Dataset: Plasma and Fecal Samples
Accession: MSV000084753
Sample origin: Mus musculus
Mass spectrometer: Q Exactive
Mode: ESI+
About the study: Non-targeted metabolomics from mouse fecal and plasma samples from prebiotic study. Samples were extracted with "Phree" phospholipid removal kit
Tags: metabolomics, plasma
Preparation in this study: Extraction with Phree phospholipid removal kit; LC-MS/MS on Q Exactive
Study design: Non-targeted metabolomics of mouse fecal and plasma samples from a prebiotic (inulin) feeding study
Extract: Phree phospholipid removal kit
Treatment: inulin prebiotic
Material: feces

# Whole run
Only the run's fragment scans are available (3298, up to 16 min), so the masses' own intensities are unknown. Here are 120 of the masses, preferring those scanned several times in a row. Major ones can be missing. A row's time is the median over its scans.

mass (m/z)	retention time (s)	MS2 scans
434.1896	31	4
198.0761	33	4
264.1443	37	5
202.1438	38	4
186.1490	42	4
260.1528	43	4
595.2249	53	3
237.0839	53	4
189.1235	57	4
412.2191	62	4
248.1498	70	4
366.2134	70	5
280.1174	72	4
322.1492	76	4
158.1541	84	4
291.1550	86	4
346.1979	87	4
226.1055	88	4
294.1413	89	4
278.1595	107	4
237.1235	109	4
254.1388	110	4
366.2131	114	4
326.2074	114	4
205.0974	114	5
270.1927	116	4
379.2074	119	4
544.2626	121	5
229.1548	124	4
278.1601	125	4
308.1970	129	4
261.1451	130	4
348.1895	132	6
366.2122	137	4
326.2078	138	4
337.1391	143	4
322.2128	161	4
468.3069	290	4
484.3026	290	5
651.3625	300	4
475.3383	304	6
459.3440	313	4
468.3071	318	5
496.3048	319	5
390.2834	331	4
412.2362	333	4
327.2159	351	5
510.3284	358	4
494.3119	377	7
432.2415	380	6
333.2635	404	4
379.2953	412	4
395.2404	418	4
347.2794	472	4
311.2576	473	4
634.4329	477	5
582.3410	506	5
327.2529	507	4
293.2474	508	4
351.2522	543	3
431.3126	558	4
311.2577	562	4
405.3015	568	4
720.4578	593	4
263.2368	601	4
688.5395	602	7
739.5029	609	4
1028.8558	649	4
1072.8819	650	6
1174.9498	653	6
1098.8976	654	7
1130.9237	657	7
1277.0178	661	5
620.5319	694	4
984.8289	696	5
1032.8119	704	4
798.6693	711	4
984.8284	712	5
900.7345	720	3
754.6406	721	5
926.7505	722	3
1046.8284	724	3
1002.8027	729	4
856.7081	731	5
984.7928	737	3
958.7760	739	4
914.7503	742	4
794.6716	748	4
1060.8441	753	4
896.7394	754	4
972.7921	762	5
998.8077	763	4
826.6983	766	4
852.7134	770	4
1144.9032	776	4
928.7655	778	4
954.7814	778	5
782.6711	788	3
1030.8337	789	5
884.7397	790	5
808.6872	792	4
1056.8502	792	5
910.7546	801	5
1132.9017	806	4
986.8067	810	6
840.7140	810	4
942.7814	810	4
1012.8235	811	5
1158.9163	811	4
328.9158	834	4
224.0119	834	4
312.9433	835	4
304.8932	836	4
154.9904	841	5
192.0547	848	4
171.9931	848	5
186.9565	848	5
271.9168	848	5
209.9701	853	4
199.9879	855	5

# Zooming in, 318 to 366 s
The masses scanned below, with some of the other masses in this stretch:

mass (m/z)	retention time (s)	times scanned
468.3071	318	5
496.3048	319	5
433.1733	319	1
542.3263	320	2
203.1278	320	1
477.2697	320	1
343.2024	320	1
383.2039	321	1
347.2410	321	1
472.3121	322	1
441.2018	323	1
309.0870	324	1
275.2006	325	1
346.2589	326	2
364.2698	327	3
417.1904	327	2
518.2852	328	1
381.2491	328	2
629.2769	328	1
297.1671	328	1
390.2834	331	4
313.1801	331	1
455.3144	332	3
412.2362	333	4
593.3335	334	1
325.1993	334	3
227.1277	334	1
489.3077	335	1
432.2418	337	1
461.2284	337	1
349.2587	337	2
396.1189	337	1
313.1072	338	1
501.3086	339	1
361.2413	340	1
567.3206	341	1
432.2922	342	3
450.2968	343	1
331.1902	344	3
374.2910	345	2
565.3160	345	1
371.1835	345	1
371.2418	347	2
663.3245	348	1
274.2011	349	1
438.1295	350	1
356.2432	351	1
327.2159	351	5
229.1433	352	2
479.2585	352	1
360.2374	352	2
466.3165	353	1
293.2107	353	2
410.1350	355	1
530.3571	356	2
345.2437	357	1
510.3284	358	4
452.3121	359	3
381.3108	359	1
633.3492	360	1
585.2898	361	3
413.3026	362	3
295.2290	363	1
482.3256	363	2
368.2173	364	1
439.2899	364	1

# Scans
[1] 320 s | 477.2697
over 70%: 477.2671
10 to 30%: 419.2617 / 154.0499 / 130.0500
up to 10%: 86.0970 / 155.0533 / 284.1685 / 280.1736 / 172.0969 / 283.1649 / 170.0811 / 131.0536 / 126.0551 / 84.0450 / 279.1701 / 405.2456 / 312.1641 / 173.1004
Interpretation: Small ions: 172.0969 C8H14NO3+, 154.0499 C7H8NO3+, 130.0500 C5H8NO3+, 126.0551 C6H8NO2+, 86.0970 C5H12N+.

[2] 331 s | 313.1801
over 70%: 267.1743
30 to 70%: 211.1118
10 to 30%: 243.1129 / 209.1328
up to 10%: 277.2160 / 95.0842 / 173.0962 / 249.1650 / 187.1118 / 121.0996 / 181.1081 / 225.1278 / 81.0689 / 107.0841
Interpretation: Tentative composition C20H25O3+. This spectrum alone may not be enough to confirm it. Estimated probability 0.59.

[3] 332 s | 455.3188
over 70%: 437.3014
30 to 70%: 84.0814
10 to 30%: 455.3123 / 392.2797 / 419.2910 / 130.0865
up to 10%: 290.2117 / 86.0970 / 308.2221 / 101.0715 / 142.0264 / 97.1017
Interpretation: Small ions: 130.0865 C6H12NO2+, 86.0970 C5H12N+, 84.0814 C5H10N+.

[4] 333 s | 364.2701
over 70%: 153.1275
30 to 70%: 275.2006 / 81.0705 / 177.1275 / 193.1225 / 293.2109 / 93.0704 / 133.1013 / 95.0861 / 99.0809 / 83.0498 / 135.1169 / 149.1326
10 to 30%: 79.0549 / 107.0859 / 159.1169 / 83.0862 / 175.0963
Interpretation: Tentatively the lipid FA 18:1;O4 (C18H34O6, [M+NH4]+). Estimated probability 0.58.

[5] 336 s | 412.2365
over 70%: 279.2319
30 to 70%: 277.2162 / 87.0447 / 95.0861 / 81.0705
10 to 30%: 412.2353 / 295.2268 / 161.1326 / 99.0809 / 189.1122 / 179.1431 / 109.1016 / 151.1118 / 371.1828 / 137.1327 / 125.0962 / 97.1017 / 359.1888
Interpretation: Tentative composition C18H38NO7S+. Estimated probability 0.50.

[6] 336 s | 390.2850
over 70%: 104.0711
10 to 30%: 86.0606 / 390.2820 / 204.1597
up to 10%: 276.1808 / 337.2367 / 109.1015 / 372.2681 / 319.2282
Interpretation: Likely formula C20H39NO6 ([M+H]+, ion C20H40NO6+). A better scan would help confirm this. Estimated probability 0.88.
Possible structures for C20H39NO6 [M+H]+ (probability): O=C(O)CNC(=O)CCCCCCCC(O)C(O)CCCCCCCCO (in silico), p=10%; other, p=90%

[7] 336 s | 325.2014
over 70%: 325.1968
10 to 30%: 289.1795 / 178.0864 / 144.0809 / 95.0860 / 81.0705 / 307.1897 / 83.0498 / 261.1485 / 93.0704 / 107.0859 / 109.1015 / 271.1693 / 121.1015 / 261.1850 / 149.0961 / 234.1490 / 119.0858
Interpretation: Mass differences fit 2 H2O to 289.1795, 3 H2O to 271.1693, CH2O2 + H2O to 261.1850. Small ions: 144.0809 C10H10N+, 95.0860 C7H11+, 93.0704 C7H9+, 83.0498 C5H7O+, 81.0705 C6H9+.

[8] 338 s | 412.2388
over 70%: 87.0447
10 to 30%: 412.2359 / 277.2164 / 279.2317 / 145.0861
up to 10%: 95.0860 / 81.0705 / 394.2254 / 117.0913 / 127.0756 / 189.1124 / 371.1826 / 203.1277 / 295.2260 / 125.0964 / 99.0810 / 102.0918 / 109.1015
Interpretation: Tentative composition C18H38NO7S+. Estimated probability 0.50.

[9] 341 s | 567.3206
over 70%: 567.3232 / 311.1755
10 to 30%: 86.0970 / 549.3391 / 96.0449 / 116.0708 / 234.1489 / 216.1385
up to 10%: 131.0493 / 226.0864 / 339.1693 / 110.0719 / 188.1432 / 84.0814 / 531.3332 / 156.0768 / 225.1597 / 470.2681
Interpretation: Small ions: 156.0768 C6H10N3O2+, 116.0708 C5H10NO2+, 96.0449 C5H6NO+, 86.0970 C5H12N+, 84.0814 C5H10N+.

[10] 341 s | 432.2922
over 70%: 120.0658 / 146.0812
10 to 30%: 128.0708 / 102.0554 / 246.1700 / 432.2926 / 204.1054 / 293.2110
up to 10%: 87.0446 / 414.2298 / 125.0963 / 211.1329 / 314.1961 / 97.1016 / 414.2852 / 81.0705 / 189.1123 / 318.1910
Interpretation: Formula candidates: C20H43NNaO7+ 0.09. Small ions: 146.0812 C6H12NO3+, 128.0708 C6H10NO2+, 120.0658 C4H10NO3+, 102.0554 C4H8NO2+, 87.0446 C4H7O2+.

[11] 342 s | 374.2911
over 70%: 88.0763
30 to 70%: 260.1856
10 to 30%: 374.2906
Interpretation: Likely formula C20H39NO5 ([M+H]+, ion C20H40NO5+). Estimated probability 0.78.

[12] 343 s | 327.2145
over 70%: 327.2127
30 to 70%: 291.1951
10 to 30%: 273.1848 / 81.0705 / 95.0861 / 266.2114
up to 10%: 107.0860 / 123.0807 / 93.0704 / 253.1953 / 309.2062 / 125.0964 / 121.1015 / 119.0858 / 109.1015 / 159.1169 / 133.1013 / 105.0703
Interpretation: Small ions: 123.0807 C8H11O+, 107.0860 C8H11+, 95.0861 C7H11+, 93.0704 C7H9+, 81.0705 C6H9+.

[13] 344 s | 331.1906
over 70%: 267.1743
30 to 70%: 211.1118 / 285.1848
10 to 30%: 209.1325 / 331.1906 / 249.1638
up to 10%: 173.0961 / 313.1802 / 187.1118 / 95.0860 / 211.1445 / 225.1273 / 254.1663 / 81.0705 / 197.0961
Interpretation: Tentatively 15-Hydroxy-7-oxodehydroabietic acid, CC(C)(O)c1ccc2c(c1)C(=O)CC1C(C)(C(=O)O)CCCC21C or a related isomer (C20H26O4, [M+H]+). Estimated probability 0.67. Class: Prenol lipids.
Possible structures for C20H26O4 [M+H]+ (probability): 15-Hydroxy-7-oxodehydroabietic acid, CC(C)(O)c1ccc2c(c1)C(=O)CC1C(C)(C(=O)O)CCCC21C, p=24%; C=C(CO)c1ccc2c(c1)C(O)CC1C(C)(C(=O)O)CCCC21C, p=12%; other, p=64%

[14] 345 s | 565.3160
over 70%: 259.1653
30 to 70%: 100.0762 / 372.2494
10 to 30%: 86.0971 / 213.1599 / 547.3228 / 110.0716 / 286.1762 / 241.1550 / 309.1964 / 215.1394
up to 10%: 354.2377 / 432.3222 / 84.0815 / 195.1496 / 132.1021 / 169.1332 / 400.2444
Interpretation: Small ions: 132.1021 C6H14NO2+, 100.0762 C5H10NO+, 86.0971 C5H12N+, 84.0815 C5H10N+.

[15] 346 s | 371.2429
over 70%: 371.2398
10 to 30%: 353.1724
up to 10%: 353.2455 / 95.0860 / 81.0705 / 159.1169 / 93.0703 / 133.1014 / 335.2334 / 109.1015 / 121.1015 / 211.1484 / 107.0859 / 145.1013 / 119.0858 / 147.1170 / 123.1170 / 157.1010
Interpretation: Small ions: 159.1169 C12H15+, 133.1014 C10H13+, 95.0860 C7H11+, 93.0703 C7H9+, 81.0705 C6H9+.

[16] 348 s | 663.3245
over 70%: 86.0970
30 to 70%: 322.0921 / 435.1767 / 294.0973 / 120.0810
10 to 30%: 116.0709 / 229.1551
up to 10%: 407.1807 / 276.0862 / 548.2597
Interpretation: Small ions: 120.0810 C8H10N+, 116.0709 C5H10NO2+, 86.0970 C5H12N+.

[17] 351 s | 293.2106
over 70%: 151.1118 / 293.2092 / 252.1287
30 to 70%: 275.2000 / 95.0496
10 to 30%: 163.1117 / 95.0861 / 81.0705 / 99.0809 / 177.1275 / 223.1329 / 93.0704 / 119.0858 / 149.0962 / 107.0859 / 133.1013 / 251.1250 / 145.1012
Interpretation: Mass differences fit H2O to 275.2000. Small ions: 151.1118 C10H15O+, 99.0809 C6H11O+, 95.0861 C7H11+, 95.0496 C6H7O+, 81.0705 C6H9+.

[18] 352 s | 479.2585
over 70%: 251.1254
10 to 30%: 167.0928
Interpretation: Formula candidates: C21H32N10NaO2+ 0.08. Small ions: 167.0928 C7H11N4O+.

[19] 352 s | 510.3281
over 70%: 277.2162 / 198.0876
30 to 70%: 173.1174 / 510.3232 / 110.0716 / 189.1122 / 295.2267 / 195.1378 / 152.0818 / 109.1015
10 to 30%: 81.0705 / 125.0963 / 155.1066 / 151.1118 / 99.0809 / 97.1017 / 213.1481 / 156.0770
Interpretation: Formula candidates: C25H44N5O6+ 0.16. Small ions: 173.1174 C9H17O3+, 152.0818 C7H10N3O+, 125.0963 C8H13O+, 109.1015 C8H13+, 81.0705 C6H9+.

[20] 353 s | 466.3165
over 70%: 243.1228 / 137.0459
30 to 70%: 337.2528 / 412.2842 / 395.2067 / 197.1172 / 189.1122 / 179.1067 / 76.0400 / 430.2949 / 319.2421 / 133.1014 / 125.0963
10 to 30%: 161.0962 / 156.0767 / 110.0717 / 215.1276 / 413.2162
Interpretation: Tentatively glycohyocholic acid, CC(CCC(=O)NCC(=O)O)C1CCC2C3C(O)C(O)C4CC(O)CCC4(C)C3CCC12C (C26H43NO6, [M+H]+). Estimated probability 0.59. Class: Steroids and steroid derivatives. A better scan would help confirm this.
Possible structures for C26H43NO6 [M+H]+ (probability): glycohyocholic acid, CC(CCC(=O)NCC(=O)O)C1CCC2C3C(O)C(O)C4CC(O)CCC4(C)C3CCC12C, p=59%; other, p=41%

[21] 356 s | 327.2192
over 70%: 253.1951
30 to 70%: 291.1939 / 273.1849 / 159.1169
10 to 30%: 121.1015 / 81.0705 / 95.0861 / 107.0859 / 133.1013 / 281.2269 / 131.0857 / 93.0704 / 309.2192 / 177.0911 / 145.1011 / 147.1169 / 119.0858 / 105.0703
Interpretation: Small ions: 133.1013 C10H13+, 121.1015 C9H13+, 107.0859 C8H11+, 95.0861 C7H11+, 81.0705 C6H9+.

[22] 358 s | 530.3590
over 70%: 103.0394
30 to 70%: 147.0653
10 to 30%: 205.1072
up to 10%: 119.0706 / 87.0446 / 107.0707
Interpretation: Small ions: 119.0706 C5H11O3+, 103.0394 C4H7O3+, 87.0446 C4H7O2+.

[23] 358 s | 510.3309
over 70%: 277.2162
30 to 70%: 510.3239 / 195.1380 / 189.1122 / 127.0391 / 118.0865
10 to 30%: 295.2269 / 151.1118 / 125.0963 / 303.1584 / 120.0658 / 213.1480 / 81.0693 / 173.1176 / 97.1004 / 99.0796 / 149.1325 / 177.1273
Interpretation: Small ions: 151.1118 C10H15O+, 127.0391 C6H7O3+, 125.0963 C8H13O+, 120.0658 C4H10NO3+, 118.0865 C5H12NO2+.

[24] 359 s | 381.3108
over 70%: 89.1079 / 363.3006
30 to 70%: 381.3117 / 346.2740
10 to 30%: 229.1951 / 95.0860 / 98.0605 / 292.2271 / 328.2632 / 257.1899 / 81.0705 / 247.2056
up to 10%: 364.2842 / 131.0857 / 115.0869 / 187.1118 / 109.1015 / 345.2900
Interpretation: Ion formula C22H41N2O3+; adduct and structure open. Estimated probability 0.95.
Possible structures for C22H40N2O3 [M+H]+ (probability): CCCCCC(O)C=CC1CCC(=O)C1CCCCC(=O)NCCCCN (in silico), p=17%; other, p=83%

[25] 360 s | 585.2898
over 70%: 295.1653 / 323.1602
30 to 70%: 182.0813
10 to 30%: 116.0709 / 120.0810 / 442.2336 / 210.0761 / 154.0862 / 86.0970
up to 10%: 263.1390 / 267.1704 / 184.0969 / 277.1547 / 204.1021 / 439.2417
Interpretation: Fragments: 323.1602 C16H23N2O5+, 295.1653 C15H23N2O4+. Likely formula C30H40N4O8 ([M+H]+, ion C30H41N4O8+). Estimated probability 0.76.

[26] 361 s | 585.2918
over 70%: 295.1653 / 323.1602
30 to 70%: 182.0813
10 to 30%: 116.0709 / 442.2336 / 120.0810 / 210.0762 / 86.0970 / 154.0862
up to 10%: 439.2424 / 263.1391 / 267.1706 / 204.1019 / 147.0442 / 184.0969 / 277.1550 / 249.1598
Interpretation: Fragments: 442.2336 C24H32N3O5+, 323.1602 C16H23N2O5+, 295.1653 C15H23N2O4+, 182.0813 C9H12NO3+, 120.0810 C8H10N+, 116.0709 C5H10NO2+. Likely formula C30H40N4O8 ([M+H]+, ion C30H41N4O8+). Estimated probability 0.75.

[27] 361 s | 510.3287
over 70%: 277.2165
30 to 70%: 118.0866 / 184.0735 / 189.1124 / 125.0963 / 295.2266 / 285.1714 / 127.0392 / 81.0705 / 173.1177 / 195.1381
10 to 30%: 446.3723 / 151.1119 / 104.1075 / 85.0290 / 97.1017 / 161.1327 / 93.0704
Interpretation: Small ions: 173.1177 C9H17O3+, 127.0392 C6H7O3+, 125.0963 C8H13O+, 118.0866 C5H12NO2+, 81.0705 C6H9+.

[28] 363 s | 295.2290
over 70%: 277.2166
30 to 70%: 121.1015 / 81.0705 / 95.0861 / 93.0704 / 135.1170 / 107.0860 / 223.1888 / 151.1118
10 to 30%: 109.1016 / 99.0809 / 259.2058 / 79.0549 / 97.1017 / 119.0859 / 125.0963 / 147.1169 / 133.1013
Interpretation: Tentative composition C18H31O3+. Estimated probability 0.80.

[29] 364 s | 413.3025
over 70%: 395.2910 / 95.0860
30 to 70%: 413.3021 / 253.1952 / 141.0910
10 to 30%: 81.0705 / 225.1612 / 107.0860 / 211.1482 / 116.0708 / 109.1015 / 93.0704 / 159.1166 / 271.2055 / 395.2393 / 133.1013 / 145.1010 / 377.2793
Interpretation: Formula candidates: C22H41N2O5+ 0.27. Small ions: 141.0910 C8H13O2+, 116.0708 C5H10NO2+, 107.0860 C8H11+, 95.0860 C7H11+, 81.0705 C6H9+.

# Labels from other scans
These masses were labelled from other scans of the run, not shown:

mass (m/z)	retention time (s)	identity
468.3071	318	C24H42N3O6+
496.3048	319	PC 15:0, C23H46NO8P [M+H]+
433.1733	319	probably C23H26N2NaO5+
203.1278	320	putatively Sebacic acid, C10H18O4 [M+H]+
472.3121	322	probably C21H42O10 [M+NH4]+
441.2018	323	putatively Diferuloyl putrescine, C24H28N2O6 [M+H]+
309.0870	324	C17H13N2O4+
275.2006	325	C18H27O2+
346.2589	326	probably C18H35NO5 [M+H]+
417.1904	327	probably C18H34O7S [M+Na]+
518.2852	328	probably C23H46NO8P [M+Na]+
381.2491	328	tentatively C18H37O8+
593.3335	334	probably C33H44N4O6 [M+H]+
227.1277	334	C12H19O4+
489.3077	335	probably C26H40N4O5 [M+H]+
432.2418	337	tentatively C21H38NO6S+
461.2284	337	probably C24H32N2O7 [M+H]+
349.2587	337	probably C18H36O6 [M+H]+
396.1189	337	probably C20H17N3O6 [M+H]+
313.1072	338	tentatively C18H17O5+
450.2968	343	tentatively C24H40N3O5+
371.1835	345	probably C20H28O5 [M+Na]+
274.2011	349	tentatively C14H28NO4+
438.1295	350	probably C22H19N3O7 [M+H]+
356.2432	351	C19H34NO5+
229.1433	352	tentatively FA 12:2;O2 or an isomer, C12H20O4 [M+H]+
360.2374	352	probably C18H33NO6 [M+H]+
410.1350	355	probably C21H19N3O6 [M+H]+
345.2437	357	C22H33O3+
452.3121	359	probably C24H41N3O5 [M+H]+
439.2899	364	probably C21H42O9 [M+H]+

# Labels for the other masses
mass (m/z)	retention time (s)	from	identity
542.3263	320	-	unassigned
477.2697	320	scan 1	unassigned
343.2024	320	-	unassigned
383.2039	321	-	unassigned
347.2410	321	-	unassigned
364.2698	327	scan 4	tentatively FA 18:1;O4, C18H34O6 [M+NH4]+
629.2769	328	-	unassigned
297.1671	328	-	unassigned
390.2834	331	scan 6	probably C20H39NO6 [M+H]+
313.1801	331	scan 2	tentatively C20H25O3+
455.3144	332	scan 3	unassigned
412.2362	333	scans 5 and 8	tentatively C18H38NO7S+
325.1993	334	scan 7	unassigned
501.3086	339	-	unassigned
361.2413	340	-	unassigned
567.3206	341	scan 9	unassigned
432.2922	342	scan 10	unassigned
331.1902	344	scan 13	tentatively 15-Hydroxy-7-oxodehydroabietic acid or an isomer, C20H26O4 [M+H]+
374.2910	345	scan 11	probably C20H39NO5 [M+H]+
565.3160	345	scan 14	unassigned
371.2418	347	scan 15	unassigned
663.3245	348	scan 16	unassigned
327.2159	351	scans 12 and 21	unassigned
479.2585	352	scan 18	unassigned
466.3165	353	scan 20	tentatively glycohyocholic acid, C26H43NO6 [M+H]+
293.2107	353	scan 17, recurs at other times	unassigned (perhaps background, or a peak's tail)
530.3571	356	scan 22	unassigned
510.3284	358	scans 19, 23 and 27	unassigned
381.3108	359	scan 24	C22H41N2O3+
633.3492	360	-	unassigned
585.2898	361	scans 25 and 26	probably C30H40N4O8 [M+H]+
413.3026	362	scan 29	unassigned
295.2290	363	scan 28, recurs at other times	tentatively C18H31O3+ (perhaps background, or a peak's tail)
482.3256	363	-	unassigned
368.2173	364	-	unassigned